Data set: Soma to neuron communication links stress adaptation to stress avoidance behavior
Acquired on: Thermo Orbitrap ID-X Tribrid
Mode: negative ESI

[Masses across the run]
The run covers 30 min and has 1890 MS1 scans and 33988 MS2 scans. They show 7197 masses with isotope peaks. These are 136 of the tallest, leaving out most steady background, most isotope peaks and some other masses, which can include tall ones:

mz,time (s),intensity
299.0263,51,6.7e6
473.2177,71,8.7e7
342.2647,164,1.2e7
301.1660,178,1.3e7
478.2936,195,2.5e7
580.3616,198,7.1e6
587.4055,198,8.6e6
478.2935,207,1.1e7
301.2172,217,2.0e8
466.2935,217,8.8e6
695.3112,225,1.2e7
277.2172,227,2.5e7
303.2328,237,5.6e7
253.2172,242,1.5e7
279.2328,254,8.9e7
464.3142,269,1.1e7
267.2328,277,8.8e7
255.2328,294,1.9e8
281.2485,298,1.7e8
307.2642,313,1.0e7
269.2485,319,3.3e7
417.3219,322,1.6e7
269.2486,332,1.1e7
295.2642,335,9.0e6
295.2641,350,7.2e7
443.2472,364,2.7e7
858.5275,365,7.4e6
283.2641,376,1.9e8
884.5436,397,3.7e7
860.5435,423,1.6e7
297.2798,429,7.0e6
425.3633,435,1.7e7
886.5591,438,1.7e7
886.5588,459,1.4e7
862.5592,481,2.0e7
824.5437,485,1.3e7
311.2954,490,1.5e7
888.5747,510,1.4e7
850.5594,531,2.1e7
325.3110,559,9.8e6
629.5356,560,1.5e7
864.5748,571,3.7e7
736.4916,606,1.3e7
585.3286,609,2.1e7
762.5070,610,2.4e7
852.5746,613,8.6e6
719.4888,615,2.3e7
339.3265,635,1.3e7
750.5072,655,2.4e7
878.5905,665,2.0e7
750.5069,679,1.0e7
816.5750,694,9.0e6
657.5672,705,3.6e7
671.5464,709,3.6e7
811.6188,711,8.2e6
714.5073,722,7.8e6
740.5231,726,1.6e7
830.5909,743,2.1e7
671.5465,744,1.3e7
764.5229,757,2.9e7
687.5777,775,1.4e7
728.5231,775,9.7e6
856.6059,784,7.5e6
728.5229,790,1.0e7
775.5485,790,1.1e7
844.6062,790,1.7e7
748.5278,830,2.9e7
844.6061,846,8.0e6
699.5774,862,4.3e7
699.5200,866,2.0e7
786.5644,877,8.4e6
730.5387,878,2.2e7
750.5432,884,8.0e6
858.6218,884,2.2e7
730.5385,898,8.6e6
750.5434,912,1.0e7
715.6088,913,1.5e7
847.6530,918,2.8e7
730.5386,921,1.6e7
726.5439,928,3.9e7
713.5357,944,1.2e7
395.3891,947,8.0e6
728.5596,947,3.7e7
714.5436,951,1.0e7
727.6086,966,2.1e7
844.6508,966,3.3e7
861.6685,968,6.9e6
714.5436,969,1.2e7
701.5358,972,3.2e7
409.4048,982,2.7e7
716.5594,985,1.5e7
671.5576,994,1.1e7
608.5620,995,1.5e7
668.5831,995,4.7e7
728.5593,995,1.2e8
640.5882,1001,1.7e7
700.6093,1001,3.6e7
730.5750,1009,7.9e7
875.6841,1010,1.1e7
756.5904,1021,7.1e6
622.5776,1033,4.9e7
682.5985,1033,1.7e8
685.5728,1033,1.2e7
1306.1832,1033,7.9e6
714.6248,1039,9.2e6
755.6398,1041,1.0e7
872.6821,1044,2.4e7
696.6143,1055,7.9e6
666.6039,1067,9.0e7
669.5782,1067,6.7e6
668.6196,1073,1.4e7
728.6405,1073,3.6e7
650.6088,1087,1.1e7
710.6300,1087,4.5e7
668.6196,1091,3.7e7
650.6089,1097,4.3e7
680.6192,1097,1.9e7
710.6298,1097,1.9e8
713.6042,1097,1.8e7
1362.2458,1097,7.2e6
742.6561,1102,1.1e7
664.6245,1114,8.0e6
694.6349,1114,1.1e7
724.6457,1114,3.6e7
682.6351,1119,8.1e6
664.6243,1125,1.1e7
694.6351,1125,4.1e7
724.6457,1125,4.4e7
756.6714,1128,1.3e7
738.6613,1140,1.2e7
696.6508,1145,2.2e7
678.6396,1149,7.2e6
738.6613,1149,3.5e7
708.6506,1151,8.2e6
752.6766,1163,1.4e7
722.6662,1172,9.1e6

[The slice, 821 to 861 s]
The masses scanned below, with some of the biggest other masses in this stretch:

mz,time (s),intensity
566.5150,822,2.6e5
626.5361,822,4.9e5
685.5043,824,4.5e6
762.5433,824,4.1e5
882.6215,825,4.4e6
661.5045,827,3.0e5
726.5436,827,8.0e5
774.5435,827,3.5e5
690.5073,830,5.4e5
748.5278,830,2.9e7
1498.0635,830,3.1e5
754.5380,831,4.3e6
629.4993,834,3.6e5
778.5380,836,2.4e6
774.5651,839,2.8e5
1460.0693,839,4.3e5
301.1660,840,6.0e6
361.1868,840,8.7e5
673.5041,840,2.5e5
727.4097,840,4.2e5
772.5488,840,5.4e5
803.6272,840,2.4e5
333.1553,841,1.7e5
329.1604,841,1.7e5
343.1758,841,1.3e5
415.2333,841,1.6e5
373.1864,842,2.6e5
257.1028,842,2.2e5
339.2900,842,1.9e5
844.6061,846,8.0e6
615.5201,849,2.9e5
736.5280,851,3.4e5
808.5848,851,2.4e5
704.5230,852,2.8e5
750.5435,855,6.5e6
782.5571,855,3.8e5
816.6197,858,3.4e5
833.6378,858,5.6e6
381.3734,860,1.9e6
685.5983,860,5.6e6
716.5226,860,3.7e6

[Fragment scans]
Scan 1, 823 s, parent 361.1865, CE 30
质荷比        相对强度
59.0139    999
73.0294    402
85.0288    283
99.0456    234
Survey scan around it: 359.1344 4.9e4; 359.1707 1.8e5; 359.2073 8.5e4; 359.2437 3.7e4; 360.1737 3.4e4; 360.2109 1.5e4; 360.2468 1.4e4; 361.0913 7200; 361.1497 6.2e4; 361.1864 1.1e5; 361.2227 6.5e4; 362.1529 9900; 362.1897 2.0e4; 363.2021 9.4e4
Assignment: The ion is C17H29O8-. Estimated probability 0.98.
Peak assignments:
99.0456 = C5H7O2-
85.0288 = C4H5O2-
73.0294 = C3H5O2-
59.0139 = C2H3O2-

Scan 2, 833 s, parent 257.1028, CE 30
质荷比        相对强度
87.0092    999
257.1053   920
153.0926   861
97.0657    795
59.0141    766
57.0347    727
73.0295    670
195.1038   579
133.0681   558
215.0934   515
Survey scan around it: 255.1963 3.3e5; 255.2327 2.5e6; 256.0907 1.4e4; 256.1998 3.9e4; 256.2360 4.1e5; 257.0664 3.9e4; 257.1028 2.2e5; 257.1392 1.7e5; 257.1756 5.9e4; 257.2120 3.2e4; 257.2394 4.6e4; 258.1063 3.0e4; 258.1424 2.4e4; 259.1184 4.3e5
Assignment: The ion is C12H17O6-. Estimated probability 0.99.
Peak assignments:
257.1053 = C12H17O6- precursor
215.0934 = C10H15O5- (C2H2O lost)
153.0926 = C9H13O2-
97.0657 = C6H9O-
87.0092 = C3H3O3-
73.0295 = C3H5O2-
59.0141 = C2H3O2-
57.0347 = C3H5O-

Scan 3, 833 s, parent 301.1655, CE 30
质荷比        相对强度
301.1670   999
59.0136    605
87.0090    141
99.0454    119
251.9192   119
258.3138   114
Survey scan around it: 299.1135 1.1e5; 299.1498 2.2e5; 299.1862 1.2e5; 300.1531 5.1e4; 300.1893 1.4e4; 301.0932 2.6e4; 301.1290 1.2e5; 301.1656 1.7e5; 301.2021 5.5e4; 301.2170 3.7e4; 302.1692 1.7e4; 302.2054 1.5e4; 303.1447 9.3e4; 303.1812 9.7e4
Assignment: The ion is C15H25O6-. Estimated probability 0.98.
Peak assignments:
301.1670 = C15H25O6- precursor
99.0454 = C5H7O2-
87.0090 = C3H3O3-
59.0136 = C2H3O2-

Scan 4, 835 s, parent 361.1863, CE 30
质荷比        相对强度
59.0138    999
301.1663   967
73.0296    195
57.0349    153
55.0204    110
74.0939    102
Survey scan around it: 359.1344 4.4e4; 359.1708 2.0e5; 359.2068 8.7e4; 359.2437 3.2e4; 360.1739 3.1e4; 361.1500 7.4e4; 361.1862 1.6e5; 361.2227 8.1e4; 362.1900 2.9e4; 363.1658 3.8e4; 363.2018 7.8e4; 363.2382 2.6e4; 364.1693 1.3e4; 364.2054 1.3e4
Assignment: The ion is C17H29O8-. Estimated probability 0.94.
Peak assignments:
301.1663 = C15H25O6- (C2H4O2 lost)
73.0296 = C3H5O2-
59.0138 = C2H3O2-
57.0349 = C3H5O-

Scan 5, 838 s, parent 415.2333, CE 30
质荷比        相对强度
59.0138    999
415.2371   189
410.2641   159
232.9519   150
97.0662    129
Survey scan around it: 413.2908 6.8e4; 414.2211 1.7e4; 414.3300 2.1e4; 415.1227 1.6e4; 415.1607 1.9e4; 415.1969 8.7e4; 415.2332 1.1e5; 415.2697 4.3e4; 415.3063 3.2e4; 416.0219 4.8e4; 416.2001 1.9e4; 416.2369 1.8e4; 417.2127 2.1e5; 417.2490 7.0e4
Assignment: The ion is C21H35O8-. Estimated probability 0.93.
Peak assignments:
415.2371 = C21H35O8- precursor
97.0662 = C6H9O-
59.0138 = C2H3O2-

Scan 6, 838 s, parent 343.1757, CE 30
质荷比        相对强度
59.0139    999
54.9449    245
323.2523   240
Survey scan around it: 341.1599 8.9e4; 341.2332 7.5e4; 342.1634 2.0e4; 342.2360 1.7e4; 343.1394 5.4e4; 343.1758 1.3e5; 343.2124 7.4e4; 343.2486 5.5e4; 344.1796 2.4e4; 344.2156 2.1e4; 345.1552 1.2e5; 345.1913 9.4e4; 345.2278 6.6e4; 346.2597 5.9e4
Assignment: The ion is C17H27O7-. Estimated probability 0.91.
Peak assignments:
59.0139 = C2H3O2-

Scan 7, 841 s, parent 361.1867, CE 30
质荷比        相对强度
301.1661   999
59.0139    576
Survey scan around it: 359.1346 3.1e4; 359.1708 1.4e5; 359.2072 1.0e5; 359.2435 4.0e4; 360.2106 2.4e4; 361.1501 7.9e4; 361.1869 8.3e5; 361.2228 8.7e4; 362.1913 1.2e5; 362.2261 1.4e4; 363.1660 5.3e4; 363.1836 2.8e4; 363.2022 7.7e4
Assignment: The ion is C17H29O8-. Estimated probability 0.94.
Peak assignments:
301.1661 = C15H25O6- (C2H4O2 lost)
59.0139 = C2H3O2-

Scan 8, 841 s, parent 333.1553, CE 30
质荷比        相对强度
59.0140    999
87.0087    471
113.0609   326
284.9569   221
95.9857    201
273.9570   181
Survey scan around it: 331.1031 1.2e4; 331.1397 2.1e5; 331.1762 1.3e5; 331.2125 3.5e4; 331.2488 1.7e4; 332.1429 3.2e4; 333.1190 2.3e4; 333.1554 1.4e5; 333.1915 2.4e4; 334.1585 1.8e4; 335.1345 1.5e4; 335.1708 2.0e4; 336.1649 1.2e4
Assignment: The ion is C15H25O8-. Estimated probability 0.93.
Peak assignments:
113.0609 = C6H9O2-
95.9857 = C4O3-•
87.0087 = C3H3O3-
59.0140 = C2H3O2-

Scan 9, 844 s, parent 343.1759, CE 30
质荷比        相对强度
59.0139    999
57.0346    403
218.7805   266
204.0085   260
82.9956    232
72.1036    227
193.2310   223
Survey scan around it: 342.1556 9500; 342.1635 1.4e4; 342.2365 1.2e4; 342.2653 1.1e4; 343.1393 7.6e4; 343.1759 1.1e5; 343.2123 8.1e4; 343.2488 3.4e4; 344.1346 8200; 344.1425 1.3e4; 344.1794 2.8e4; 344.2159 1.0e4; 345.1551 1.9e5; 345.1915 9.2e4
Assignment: Best ion formula, uncertain: C17H27O7-. Estimated probability 0.78. The spectrum may be mixed.
Peak assignments:
59.0139 = C2H3O2-
57.0346 = C3H5O-

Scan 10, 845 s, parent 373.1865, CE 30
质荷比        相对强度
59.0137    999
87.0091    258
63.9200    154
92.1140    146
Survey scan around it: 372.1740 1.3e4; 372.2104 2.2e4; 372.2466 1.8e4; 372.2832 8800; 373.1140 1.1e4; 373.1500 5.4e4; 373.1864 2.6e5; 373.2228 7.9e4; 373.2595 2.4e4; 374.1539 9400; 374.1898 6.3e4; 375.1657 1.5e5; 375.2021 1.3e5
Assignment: The ion is C18H29O8-. A better scan would help confirm this. Estimated probability 0.96.
Peak assignments:
87.0091 = C3H3O3-
59.0137 = C2H3O2-

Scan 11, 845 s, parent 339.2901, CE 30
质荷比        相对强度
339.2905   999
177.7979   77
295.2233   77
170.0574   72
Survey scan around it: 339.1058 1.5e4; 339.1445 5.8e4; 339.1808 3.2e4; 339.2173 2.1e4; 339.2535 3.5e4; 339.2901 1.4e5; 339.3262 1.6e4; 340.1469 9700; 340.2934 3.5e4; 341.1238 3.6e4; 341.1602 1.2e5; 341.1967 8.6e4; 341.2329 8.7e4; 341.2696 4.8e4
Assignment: Best ion formula, uncertain: C21H39O3-. The spectrum may be mixed.

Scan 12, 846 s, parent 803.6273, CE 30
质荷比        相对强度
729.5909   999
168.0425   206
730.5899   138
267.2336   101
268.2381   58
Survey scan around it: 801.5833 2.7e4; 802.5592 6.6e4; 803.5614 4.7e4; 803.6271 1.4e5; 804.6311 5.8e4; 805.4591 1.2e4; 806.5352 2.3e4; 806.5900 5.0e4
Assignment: C44H88N2O8P-; most likely C42H85N2O6P as [M+CH3COO]-. No structure assigned. Estimated probability 0.73. Likely class: Sphingolipids.
Peak assignments:
729.5909 = C41H82N2O6P- (C3H6O2 lost)
267.2336 = C17H31O2-
168.0425 = C4H11NO4P-

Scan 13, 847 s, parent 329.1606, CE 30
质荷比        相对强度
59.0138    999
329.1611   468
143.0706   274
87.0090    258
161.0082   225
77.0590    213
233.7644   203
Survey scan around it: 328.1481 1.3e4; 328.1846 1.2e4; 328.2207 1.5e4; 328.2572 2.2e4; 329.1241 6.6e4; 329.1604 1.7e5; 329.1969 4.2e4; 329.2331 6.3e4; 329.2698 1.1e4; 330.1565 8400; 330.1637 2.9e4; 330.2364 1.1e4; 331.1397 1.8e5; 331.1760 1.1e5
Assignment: Best ion formula, uncertain: C16H25O7-. A better scan would help confirm this. Estimated probability 0.87. The spectrum may be mixed.
Peak assignments:
329.1611 = C16H25O7- precursor
161.0082 = C5H5O6-
143.0706 = C7H11O3-
87.0090 = C3H3O3-
59.0138 = C2H3O2-

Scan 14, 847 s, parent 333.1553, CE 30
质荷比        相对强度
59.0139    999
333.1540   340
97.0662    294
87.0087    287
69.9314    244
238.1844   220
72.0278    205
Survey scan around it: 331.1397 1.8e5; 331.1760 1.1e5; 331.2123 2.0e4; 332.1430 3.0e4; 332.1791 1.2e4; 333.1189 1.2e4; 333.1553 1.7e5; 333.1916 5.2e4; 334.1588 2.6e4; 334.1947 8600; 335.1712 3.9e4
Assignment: Best ion formula, uncertain: C15H25O8-. Estimated probability 0.66.
Peak assignments:
333.1540 = C15H25O8- precursor
97.0662 = C6H9O-
87.0087 = C3H3O3-
59.0139 = C2H3O2-

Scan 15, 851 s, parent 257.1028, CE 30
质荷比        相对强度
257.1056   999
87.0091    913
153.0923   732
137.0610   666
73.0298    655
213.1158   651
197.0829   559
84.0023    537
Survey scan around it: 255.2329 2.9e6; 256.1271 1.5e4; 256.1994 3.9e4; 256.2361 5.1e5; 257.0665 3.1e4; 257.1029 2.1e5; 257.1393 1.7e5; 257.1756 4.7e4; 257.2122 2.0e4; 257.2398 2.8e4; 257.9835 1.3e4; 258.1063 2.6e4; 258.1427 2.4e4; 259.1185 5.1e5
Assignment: Best ion formula, uncertain: C12H17O6-. Estimated probability 0.83. The spectrum may be mixed.
Peak assignments:
257.1056 = C12H17O6- precursor
153.0923 = C9H13O2-
137.0610 = C8H9O2-
87.0091 = C3H3O3-
73.0298 = C3H5O2-

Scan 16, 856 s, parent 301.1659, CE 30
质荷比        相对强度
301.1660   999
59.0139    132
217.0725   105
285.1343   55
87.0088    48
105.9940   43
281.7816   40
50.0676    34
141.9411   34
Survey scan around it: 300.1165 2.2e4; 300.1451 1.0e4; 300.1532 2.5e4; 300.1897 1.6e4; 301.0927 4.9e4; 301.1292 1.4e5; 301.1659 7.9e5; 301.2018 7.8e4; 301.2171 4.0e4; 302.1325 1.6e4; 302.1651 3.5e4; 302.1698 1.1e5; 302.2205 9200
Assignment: Best ion formula, uncertain: C15H25O6-. Estimated probability 0.53.
Peak assignments:
301.1660 = C15H25O6- precursor
285.1343 = C14H21O6- (CH4 lost)
217.0725 = C9H13O6- (C6H12 lost)
87.0088 = C3H3O3-
59.0139 = C2H3O2-

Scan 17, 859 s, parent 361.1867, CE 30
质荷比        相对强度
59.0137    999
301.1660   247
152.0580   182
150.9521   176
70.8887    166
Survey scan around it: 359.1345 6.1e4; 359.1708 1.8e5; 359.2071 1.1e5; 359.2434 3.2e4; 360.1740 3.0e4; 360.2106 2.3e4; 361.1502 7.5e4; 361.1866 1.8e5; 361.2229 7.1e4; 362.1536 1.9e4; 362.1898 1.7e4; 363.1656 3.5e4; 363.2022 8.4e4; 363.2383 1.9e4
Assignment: Best ion formula, uncertain: C17H29O8-. Estimated probability 0.90.
Peak assignments:
301.1660 = C15H25O6- (C2H4O2 lost)
59.0137 = C2H3O2-

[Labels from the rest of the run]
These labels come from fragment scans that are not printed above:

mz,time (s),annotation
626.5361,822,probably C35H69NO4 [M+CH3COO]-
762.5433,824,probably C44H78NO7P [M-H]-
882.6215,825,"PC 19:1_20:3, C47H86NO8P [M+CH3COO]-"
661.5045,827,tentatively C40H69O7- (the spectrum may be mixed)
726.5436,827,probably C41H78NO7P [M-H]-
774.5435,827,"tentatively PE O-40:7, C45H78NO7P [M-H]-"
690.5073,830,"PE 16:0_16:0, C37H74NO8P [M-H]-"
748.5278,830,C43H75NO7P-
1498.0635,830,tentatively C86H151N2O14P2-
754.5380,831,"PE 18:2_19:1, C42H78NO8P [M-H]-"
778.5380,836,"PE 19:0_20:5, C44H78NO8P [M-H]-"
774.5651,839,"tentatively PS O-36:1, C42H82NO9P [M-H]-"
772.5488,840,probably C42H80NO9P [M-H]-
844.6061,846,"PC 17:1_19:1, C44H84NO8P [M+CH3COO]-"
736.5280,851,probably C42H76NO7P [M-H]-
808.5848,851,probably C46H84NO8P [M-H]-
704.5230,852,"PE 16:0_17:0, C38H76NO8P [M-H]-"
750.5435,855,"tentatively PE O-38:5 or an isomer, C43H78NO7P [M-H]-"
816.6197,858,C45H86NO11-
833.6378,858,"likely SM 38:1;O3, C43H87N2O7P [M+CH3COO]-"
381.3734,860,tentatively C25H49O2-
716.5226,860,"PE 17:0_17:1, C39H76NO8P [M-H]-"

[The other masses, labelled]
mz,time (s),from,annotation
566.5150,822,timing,probably [M-H]- of the molecule that gives 626.5361 (C35H69NO4)
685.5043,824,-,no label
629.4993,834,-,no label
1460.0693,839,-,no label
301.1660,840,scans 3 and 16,C15H25O6-
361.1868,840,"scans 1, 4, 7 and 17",C17H29O8-
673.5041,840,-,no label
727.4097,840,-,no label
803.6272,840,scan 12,probably C42H85N2O6P [M+CH3COO]-
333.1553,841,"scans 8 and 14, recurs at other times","C15H25O8- (perhaps background, or a peak's tail)"
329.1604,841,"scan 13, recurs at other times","tentatively C16H25O7- (the spectrum may be mixed) (perhaps background, or a peak's tail)"
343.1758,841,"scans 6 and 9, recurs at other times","C17H27O7- (perhaps background, or a peak's tail)"
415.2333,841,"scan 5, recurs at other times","C21H35O8- (perhaps background, or a peak's tail)"
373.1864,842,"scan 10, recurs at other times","probably C18H29O8- (perhaps background, or a peak's tail)"
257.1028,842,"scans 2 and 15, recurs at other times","C12H17O6- (perhaps background, or a peak's tail)"
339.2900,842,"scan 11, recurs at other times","tentatively C21H39O3- (the spectrum may be mixed) (perhaps background, or a peak's tail)"
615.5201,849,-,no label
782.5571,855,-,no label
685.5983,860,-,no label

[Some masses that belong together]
- At 822 s, 2 masses probably come from one molecule, C35H69NO4: 626.5361 [M+CH3COO]- and 566.5150 [M-H]-.